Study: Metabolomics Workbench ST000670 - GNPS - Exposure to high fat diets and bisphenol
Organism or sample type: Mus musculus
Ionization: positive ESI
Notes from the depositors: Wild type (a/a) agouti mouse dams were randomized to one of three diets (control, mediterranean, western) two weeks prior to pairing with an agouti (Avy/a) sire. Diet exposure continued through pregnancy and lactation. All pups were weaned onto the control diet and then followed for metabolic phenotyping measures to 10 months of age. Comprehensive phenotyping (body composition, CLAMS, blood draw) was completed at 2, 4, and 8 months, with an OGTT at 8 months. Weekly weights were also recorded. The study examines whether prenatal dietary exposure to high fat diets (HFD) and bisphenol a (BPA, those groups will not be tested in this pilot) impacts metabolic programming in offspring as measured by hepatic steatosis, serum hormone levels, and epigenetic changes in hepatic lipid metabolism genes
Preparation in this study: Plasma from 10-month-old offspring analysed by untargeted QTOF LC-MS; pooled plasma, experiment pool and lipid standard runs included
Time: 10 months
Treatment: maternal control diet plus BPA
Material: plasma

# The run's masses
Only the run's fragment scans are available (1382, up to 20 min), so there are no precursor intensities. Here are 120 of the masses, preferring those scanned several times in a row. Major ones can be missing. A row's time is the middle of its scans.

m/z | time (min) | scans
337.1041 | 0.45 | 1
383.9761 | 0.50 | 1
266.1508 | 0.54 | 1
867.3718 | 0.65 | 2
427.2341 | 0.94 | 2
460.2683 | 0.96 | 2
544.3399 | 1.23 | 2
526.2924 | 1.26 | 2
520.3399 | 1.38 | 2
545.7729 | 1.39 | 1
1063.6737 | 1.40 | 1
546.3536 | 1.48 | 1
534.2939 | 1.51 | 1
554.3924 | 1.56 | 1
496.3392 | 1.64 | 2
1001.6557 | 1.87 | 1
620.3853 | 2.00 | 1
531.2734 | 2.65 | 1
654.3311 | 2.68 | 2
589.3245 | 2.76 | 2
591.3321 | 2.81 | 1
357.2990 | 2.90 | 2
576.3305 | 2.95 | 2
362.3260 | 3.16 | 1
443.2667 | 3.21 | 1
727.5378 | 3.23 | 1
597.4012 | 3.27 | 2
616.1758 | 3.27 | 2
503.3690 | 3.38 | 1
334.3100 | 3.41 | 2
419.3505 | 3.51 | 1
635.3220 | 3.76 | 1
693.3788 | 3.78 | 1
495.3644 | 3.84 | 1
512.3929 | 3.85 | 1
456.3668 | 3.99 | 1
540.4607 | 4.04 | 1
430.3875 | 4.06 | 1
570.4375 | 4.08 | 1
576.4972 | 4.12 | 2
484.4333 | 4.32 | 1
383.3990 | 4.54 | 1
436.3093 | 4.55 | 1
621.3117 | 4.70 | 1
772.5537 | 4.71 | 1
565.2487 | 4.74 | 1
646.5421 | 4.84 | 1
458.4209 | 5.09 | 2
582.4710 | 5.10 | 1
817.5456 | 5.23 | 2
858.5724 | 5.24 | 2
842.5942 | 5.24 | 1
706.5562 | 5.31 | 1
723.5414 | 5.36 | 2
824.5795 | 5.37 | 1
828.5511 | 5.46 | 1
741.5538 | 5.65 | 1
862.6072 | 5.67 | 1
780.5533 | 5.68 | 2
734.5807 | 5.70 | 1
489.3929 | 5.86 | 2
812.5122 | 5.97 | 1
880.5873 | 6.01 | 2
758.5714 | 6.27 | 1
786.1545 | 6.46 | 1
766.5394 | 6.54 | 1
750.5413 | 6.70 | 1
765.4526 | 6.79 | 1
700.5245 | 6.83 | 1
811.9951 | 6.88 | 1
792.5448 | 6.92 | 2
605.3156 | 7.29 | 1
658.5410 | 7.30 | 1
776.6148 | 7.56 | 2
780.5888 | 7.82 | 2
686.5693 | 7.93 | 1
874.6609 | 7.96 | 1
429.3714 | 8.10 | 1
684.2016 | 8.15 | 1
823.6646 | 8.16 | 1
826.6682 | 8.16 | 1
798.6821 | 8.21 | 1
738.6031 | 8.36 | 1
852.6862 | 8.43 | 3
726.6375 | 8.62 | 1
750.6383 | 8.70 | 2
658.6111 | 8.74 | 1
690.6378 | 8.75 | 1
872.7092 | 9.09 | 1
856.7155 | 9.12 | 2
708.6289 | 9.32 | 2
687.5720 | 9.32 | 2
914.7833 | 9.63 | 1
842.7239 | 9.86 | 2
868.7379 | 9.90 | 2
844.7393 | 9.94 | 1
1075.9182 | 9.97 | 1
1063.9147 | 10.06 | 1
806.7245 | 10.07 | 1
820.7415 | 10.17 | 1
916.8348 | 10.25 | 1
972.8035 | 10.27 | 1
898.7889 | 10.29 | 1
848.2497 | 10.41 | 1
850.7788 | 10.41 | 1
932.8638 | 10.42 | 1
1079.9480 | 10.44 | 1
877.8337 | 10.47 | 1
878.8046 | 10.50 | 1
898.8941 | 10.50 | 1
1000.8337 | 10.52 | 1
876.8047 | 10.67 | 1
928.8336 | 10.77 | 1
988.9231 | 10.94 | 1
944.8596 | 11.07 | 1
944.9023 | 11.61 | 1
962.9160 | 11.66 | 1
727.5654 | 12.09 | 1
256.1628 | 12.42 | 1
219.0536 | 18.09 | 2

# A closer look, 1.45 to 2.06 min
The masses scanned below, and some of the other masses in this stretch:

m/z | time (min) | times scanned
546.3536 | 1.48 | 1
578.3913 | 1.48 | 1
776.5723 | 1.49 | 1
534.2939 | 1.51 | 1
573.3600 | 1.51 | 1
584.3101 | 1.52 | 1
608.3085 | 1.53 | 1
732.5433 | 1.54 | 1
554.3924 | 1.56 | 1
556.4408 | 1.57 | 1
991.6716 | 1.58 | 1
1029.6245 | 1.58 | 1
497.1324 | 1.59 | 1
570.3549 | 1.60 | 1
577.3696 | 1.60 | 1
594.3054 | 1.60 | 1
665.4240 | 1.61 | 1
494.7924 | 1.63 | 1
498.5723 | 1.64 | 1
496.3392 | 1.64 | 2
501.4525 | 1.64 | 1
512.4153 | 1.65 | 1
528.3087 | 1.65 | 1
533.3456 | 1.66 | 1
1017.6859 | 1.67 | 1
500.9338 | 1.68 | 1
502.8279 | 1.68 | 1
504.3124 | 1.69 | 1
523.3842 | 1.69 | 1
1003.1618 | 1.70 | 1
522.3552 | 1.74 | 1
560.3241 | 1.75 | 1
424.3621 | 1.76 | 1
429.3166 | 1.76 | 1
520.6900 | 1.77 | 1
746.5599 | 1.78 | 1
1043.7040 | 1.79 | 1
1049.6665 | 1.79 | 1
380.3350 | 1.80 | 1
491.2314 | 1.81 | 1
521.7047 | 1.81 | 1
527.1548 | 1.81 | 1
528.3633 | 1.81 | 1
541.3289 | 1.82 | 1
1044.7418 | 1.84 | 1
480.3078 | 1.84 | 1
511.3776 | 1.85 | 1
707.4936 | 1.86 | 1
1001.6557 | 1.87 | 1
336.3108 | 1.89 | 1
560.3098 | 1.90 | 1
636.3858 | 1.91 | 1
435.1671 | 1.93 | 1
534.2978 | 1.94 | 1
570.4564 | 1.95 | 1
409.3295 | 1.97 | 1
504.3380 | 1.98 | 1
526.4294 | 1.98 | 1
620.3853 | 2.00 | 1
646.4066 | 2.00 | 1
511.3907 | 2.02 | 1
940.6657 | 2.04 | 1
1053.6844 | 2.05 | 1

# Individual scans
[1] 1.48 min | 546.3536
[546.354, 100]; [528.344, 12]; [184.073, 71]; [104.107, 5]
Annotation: [M+H]+ of LPC 20:3, C28H52NO7P (rule-based lipid annotation).
Peak assignments: m/z 104.107 C5H14NO+; m/z 184.073 C5H15NO4P+; m/z 528.344 C28H51NO6P+ (H2O lost); m/z 546.354 precursor

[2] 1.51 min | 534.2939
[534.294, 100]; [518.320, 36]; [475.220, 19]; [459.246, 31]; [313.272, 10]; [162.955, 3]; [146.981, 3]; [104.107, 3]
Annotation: Ion formula probably C24H50KNO7P+. Estimated probability 0.64.
Peak assignments: m/z 104.107 C5H14NO+; m/z 162.955 C2H5KO4P+; m/z 313.272 C19H37O3+; m/z 475.220 C21H41KO7P+ (C3H9N lost); m/z 534.294 precursor

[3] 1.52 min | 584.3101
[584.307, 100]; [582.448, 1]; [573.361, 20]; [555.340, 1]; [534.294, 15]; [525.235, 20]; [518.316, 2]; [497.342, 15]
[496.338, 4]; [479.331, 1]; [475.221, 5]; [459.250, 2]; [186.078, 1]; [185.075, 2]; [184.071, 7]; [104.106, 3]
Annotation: Comes out with scan 1, and the two masses fit one molecule, C28H52NO7P, as [M+H]+ there and [M+K]+ here. The ion is then C28H52KNO7P+.
Peak assignments: m/z 104.106 C5H14NO+; m/z 475.221 C21H41KO7P+; m/z 525.235 C25H43KO7P+ (C3H9N lost); m/z 534.294 C24H50KNO7P+ (C4H2 lost); m/z 584.307 precursor

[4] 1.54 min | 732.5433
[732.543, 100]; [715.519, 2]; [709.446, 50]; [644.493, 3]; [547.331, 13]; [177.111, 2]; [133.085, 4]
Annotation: Ion formula probably C36H78NO13+. A better scan would help confirm this.

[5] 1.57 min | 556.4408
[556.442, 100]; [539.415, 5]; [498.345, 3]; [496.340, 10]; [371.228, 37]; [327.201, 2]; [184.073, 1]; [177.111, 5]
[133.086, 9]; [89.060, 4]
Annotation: [M+NH4]+ of C28H58O9; a weak lead is Octaethylene glycol monododecyl ether, CCCCCCCCCCCCOCCOCCOCCOCCOCCOCCOCCOCCO or something close to it. Estimated probability 0.59. Class: Organooxygen compounds.
Peak assignments: m/z 89.060 C4H9O2+; m/z 133.086 C6H13O3+; m/z 177.111 C8H17O4+; m/z 327.201 C14H31O8+; m/z 371.228 C16H35O9+; m/z 539.415 C28H59O9+ (NH3 lost); m/z 556.442 precursor

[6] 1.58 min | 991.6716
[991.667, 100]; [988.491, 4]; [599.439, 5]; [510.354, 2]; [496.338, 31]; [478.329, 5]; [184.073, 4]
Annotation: Ion formula probably C48H101N2O14P2+. Estimated probability 0.82. Class: Glycerophospholipids.
Peak assignments: m/z 184.073 C5H15NO4P+; m/z 991.667 precursor

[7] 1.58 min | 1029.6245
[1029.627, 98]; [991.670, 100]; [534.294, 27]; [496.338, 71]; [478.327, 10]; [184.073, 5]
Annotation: Ion formula probably C48H100KN2O14P2+. Another ion of the same compound would help confirm this.

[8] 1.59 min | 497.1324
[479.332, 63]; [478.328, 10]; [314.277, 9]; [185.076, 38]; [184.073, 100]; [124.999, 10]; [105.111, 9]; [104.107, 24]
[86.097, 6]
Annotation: By mass alone: 104.107 C5H14NO+, 86.097 C5H12N+. No formula scored well. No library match.

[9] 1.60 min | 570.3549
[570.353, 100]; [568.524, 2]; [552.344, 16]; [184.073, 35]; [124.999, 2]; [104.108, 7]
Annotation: lysophosphatidylcholine; LPC 22:5; C30H52NO7P; [M+H]+.
Peak assignments: m/z 104.108 C5H14NO+; m/z 124.999 C2H6O4P+; m/z 184.073 C5H15NO4P+; m/z 552.344 C30H51NO6P+ (H2O lost); m/z 570.353 precursor

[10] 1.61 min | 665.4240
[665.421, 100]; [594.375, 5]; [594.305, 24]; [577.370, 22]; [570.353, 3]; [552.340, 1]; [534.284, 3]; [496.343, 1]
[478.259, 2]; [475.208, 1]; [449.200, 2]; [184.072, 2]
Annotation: Ion formula probably C32H66KO11+. Another ion of the same compound would help confirm this.

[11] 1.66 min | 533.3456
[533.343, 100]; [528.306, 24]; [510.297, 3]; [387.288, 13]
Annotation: The ion is C26H54KO8+. Another ion of the same compound would help confirm this.

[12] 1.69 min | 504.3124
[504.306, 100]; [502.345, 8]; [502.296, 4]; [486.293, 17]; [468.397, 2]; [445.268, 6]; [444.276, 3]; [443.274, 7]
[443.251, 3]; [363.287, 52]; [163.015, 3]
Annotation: A weak lead: LPE 20:3, C25H46NO7P, [M+H]+. Estimated probability 0.64.
Peak assignments: m/z 163.015 C5H8O4P+; m/z 363.287 C23H39O3+; m/z 443.251 C23H40O6P+ (C2H7NO lost); m/z 445.268 C23H42O6P+ (C2H5NO lost); m/z 486.293 C25H45NO6P+ (H2O lost); m/z 504.306 precursor

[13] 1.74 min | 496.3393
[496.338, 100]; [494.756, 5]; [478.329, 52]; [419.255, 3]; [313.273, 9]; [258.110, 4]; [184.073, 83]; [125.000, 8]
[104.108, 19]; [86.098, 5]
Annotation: Level 3: LPC 16:0 | C24H50NO7P | [M+H]+.
Peak assignments: m/z 86.098 C5H12N+; m/z 104.108 C5H14NO+; m/z 125.000 C2H6O4P+; m/z 184.073 C5H15NO4P+; m/z 313.273 C19H37O3+; m/z 419.255 C21H40O6P+; m/z 478.329 C24H49NO6P+ (H2O lost); m/z 496.338 precursor

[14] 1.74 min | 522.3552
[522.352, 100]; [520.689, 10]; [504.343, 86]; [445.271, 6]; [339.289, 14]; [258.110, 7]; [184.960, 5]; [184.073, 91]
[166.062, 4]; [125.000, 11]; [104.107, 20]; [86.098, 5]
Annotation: LPC 18:1, C26H52NO7P, [M+H]+; lysophosphatidylcholine by its class-specific fragments. The chain is known only by its carbons and double bonds.
Peak assignments: m/z 86.098 C5H12N+; m/z 104.107 C5H14NO+; m/z 125.000 C2H6O4P+; m/z 166.062 C5H13NO3P+; m/z 184.073 C5H15NO4P+; m/z 339.289 C21H39O3+; m/z 445.271 C23H42O6P+; m/z 504.343 C26H51NO6P+ (H2O lost); m/z 522.352 precursor

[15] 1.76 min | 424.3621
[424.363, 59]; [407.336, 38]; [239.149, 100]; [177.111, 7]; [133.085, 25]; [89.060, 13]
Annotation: [M+NH4]+ of C22H46O6; probably Laureth-5, CCCCCCCCCCCCOCCOCCOCCOCCOCCO or a near isomer. Estimated probability 0.78. Class: Organooxygen compounds.
Peak assignments: m/z 239.149 C10H23O6+; m/z 407.336 C22H47O6+ (NH3 lost); m/z 424.363 precursor

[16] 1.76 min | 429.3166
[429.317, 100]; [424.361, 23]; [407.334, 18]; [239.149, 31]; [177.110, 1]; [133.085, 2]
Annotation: Elutes with scan 15, and together they fit one molecule, C22H46O6, as [M+NH4]+ there and [M+Na]+ here. That would make the ion C22H46NaO6+.

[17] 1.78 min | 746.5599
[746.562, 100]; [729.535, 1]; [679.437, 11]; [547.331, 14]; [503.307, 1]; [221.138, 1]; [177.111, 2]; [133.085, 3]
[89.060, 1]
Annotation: Ion formula probably C37H80NO13+. Estimated probability 0.64.
Peak assignments: m/z 89.060 C4H9O2+; m/z 133.085 C6H13O3+; m/z 177.111 C8H17O4+; m/z 221.138 C10H21O5+; m/z 503.307 C22H47O12+; m/z 547.331 C24H51O13+; m/z 729.535 C37H77O13+ (NH3 lost); m/z 746.562 precursor
Ranked candidates for C37H76O13 [M+NH4]+: CCCCCCCCCCCC(C)OCCOCCOCCOCCOCCOCCOCCOCCOCCOCCOCCOCCO (in silico) 8%; CCCCCCCCCCCCCOCCOCCOCCOCCOCCOCCOCCOCCOCCOCCOCCOCCO 7%; none of these 85%

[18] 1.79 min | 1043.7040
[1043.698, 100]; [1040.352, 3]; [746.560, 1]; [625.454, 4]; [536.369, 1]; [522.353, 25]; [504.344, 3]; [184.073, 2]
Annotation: Appears at about the same time as scan 14, and together they fit one molecule, C26H52NO7P, as [M+H]+ there and [2M+H]+ here. The ion is then C52H105N2O14P2+.

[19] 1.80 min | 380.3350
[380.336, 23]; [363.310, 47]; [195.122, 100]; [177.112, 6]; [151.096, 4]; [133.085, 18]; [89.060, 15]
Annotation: [M+NH4]+ of C20H42O5; probably 3,6,9,12-Tetraoxatetracosan-1-ol, CCCCCCCCCCCCOCCOCCOCCOCCO or a near isomer. Estimated probability 0.79. Class: Organooxygen compounds.
Peak assignments: m/z 151.096 C6H15O4+; m/z 195.122 C8H19O5+; m/z 363.310 C20H43O5+ (NH3 lost); m/z 380.336 precursor

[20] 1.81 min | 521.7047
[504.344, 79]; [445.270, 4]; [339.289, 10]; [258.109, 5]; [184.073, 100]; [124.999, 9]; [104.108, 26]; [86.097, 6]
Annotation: By mass alone: 104.108 C5H14NO+, 86.097 C5H12N+. No formula scored well. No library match.

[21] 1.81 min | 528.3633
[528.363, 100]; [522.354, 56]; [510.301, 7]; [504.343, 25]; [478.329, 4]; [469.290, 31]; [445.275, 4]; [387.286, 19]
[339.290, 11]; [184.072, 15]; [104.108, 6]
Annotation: Losses from the precursor: C3H9N to 469.290. By mass alone: 104.108 C5H14NO+. No formula scored well. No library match.

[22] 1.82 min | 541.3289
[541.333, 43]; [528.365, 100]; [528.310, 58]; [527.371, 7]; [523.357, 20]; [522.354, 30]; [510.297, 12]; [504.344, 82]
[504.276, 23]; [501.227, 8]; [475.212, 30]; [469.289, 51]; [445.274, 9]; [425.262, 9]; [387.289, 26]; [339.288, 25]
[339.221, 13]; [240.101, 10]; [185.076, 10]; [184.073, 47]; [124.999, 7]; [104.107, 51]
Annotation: By mass alone: 104.107 C5H14NO+. No formula scored well. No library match.

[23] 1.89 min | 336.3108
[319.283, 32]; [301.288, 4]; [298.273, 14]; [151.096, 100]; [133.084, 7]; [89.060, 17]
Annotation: [M+NH4]+ of C18H38O4; probably Triethylene Glycol Monododecyl Ether, CCCCCCCCCCCCOCCOCCOCCO or a near isomer. Estimated probability 0.79. Class: Organooxygen compounds.
Peak assignments: m/z 151.096 C6H15O4+; m/z 319.283 C18H39O4+ (NH3 lost)

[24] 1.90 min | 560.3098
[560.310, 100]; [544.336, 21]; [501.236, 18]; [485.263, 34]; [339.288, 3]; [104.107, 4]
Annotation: Likely the lipid LPC 18:1 (C26H52NO7P, [M+K]+). A better scan would help confirm this. Estimated probability 0.72.
Peak assignments: m/z 104.107 C5H14NO+; m/z 339.288 C21H39O3+; m/z 501.236 C23H43KO7P+ (C3H9N lost); m/z 560.310 precursor

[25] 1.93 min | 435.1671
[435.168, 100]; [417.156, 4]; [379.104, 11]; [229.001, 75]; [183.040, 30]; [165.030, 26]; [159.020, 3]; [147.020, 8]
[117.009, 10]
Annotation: Likely formula C19H32O7P2 ([M+H]+, ion C19H33O7P2+). Estimated probability 0.95. Class: Benzene and substituted derivatives.
Peak assignments: m/z 147.020 C5H8O3P+; m/z 159.020 C6H8O3P+; m/z 165.030 C5H10O4P+; m/z 229.001 C5H11O6P2+; m/z 379.104 C15H25O7P2+ (C4H8 lost); m/z 417.156 C19H31O6P2+ (H2O lost); m/z 435.168 precursor
Ranked candidates for C19H32O7P2 [M+H]+: CC(C)(C)c1ccc(OP2OCC(CO)(COP(O)O)CO2)c(C(C)(C)C)c1 (in silico) 20%; none of these 80%

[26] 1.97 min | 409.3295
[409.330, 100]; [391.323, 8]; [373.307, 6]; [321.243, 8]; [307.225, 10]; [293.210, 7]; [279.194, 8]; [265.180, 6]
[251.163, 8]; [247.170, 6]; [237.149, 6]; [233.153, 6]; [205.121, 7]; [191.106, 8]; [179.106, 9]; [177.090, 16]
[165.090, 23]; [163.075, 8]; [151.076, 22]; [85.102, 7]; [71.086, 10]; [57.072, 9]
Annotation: Ion formula probably C25H45O4+. A better scan would help confirm this. Estimated probability 0.65.
Peak assignments: m/z 71.086 C5H11+; m/z 85.102 C6H13+; m/z 151.076 C9H11O2+; m/z 163.075 C10H11O2+; m/z 165.090 C10H13O2+; m/z 177.090 C11H13O2+; m/z 179.106 C11H15O2+; m/z 191.106 C12H15O2+; m/z 205.121 C13H17O2+; m/z 237.149 C14H21O3+; m/z 251.163 C15H23O3+; m/z 265.180 C16H25O3+; m/z 279.194 C17H27O3+; m/z 293.210 C18H29O3+; m/z 307.225 C19H31O3+; m/z 321.243 C20H33O3+ (C5H12O lost); m/z 373.307 C25H41O2+ (2 H2O lost); m/z 391.323 C25H43O3+ (H2O lost); m/z 409.330 precursor

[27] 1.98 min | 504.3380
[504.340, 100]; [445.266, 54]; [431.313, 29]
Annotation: Ion formula probably C24H52NNaO6P+. Estimated probability 0.73. Class: Glycerophospholipids. A better scan would help confirm this.
Peak assignments: m/z 445.266 C21H43NaO6P+ (C3H9N lost); m/z 504.340 precursor

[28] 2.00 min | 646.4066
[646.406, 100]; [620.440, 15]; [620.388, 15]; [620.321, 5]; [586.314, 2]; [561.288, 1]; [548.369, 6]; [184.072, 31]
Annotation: A weak lead: PS 27:1, C33H62NO10P, [M+H-H2O]+. Estimated probability 0.51.
Peak assignments: m/z 184.072 C5H15NO4P+; m/z 548.369 C28H55NO7P+ (C5H6O2 lost); m/z 620.388 C31H59NO9P+ (C2H2 lost); m/z 646.406 precursor

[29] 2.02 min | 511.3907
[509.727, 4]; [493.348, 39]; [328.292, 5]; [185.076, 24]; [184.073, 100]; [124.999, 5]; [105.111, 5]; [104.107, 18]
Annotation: Likely formula C25H52NO6P ([M+NH4]+, ion C25H56N2O6P+). Estimated probability 0.75. Class: Glycerophospholipids.
Peak assignments: m/z 104.107 C5H14NO+; m/z 184.073 C5H15NO4P+

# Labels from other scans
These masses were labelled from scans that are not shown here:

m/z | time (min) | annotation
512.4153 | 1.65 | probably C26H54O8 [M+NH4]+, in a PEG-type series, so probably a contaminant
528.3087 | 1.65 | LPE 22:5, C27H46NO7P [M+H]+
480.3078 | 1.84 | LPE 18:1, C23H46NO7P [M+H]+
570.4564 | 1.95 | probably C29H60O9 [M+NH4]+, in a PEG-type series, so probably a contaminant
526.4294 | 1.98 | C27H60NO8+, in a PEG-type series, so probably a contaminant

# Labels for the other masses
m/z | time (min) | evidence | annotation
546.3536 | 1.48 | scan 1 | LPC 20:3, C28H52NO7P [M+H]+
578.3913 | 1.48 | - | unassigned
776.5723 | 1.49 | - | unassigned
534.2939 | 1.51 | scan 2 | tentatively C24H50KNO7P+
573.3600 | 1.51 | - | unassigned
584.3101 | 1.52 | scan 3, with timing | probably [M+K]+ of the molecule that gives 546.3536 (LPC 20:3)
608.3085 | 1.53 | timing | probably [M+K]+ of the molecule that gives 570.3549 (LPC 22:5)
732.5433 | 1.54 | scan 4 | tentatively C36H78NO13+
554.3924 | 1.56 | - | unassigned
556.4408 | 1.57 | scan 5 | tentatively Octaethylene glycol monododecyl ether or an isomer, C28H58O9 [M+NH4]+, usually a lab contaminant
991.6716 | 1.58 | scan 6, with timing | probably [2M+H]+ of the molecule that gives 496.3392 (LPC 16:0)
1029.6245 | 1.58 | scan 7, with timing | probably [2M+K]+ of the molecule that gives 496.3392 (LPC 16:0)
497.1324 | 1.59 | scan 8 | unassigned
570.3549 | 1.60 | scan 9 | LPC 22:5, C30H52NO7P [M+H]+
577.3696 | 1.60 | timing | probably [M+K]+ of the molecule that gives 556.4408 (tentatively Octaethylene glycol monododecyl ether or an isomer), usually a lab contaminant
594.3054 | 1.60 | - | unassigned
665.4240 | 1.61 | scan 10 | tentatively C32H66KO11+
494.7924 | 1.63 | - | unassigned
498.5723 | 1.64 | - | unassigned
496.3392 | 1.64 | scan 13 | LPC 16:0, C24H50NO7P [M+H]+
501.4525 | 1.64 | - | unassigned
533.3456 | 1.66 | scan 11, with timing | probably [M+K]+ of the molecule that gives 512.4153 (C26H54O8), in a PEG-type series, so probably a contaminant
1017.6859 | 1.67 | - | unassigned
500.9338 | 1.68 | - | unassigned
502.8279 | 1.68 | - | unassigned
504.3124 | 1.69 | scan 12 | tentatively LPE 20:3, C25H46NO7P [M+H]+
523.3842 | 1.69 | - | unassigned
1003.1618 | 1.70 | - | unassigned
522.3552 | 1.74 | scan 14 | LPC 18:1, C26H52NO7P [M+H]+
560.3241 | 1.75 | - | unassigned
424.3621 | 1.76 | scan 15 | likely Laureth-5 or an isomer, C22H46O6 [M+NH4]+, usually a lab contaminant
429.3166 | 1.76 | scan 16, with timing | probably [M+Na]+ of the molecule that gives 424.3621 (likely Laureth-5 or an isomer), usually a lab contaminant
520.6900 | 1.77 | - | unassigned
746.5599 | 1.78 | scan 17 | tentatively C37H80NO13+
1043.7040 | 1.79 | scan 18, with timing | probably [2M+H]+ of the molecule that gives 522.3552 (LPC 18:1)
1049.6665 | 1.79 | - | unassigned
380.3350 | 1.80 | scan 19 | likely 3,6,9,12-Tetraoxatetracosan-1-ol or an isomer, C20H42O5 [M+NH4]+, usually a lab contaminant
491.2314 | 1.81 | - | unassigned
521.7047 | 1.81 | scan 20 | unassigned
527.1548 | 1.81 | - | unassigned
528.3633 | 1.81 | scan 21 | unassigned
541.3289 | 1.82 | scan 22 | unassigned
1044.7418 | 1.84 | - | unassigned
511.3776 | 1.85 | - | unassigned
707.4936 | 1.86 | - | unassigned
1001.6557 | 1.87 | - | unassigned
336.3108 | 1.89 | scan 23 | likely Triethylene Glycol Monododecyl Ether or an isomer, C18H38O4 [M+NH4]+, usually a lab contaminant
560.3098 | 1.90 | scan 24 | likely LPC 18:1, C26H52NO7P [M+K]+
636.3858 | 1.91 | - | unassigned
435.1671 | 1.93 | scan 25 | probably C19H32O7P2 [M+H]+
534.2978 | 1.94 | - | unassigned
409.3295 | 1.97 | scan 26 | tentatively C25H45O4+
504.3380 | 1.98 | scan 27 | tentatively C24H52NNaO6P+
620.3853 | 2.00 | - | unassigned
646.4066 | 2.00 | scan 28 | tentatively PS 27:1, C33H62NO10P [M+H-H2O]+
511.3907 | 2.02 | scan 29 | probably C25H52NO6P [M+NH4]+
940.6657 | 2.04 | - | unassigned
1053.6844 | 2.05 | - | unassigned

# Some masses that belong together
- At 1.48 min, 2 masses probably come from one molecule, LPC 20:3 (C28H52NO7P): 546.3536 [M+H]+ and 584.3101 [M+K]+.
- At 1.57 min, 2 masses probably come from one molecule, tentatively Octaethylene glycol monododecyl ether or an isomer (C28H58O9), usually a lab contaminant: 556.4408 [M+NH4]+ and 577.3696 [M+K]+.
- At 1.60 min, 2 masses probably come from one molecule, LPC 22:5 (C30H52NO7P): 570.3549 [M+H]+ and 608.3085 [M+K]+.
- At 1.64 min, 3 masses probably come from one molecule, LPC 16:0 (C24H50NO7P): 496.3392 [M+H]+, 991.6716 [2M+H]+ and 1029.6245 [2M+K]+.
- At 1.65 min, 2 masses probably come from one molecule, C26H54O8, in a PEG-type series, so probably a contaminant: 512.4153 [M+NH4]+ and 533.3456 [M+K]+.
- At 1.74 min, 2 masses probably come from one molecule, LPC 18:1 (C26H52NO7P): 522.3552 [M+H]+ and 1043.7040 [2M+H]+.
- At 1.76 min, 2 masses probably come from one molecule, likely Laureth-5 or an isomer (C22H46O6), usually a lab contaminant: 424.3621 [M+NH4]+ and 429.3166 [M+Na]+.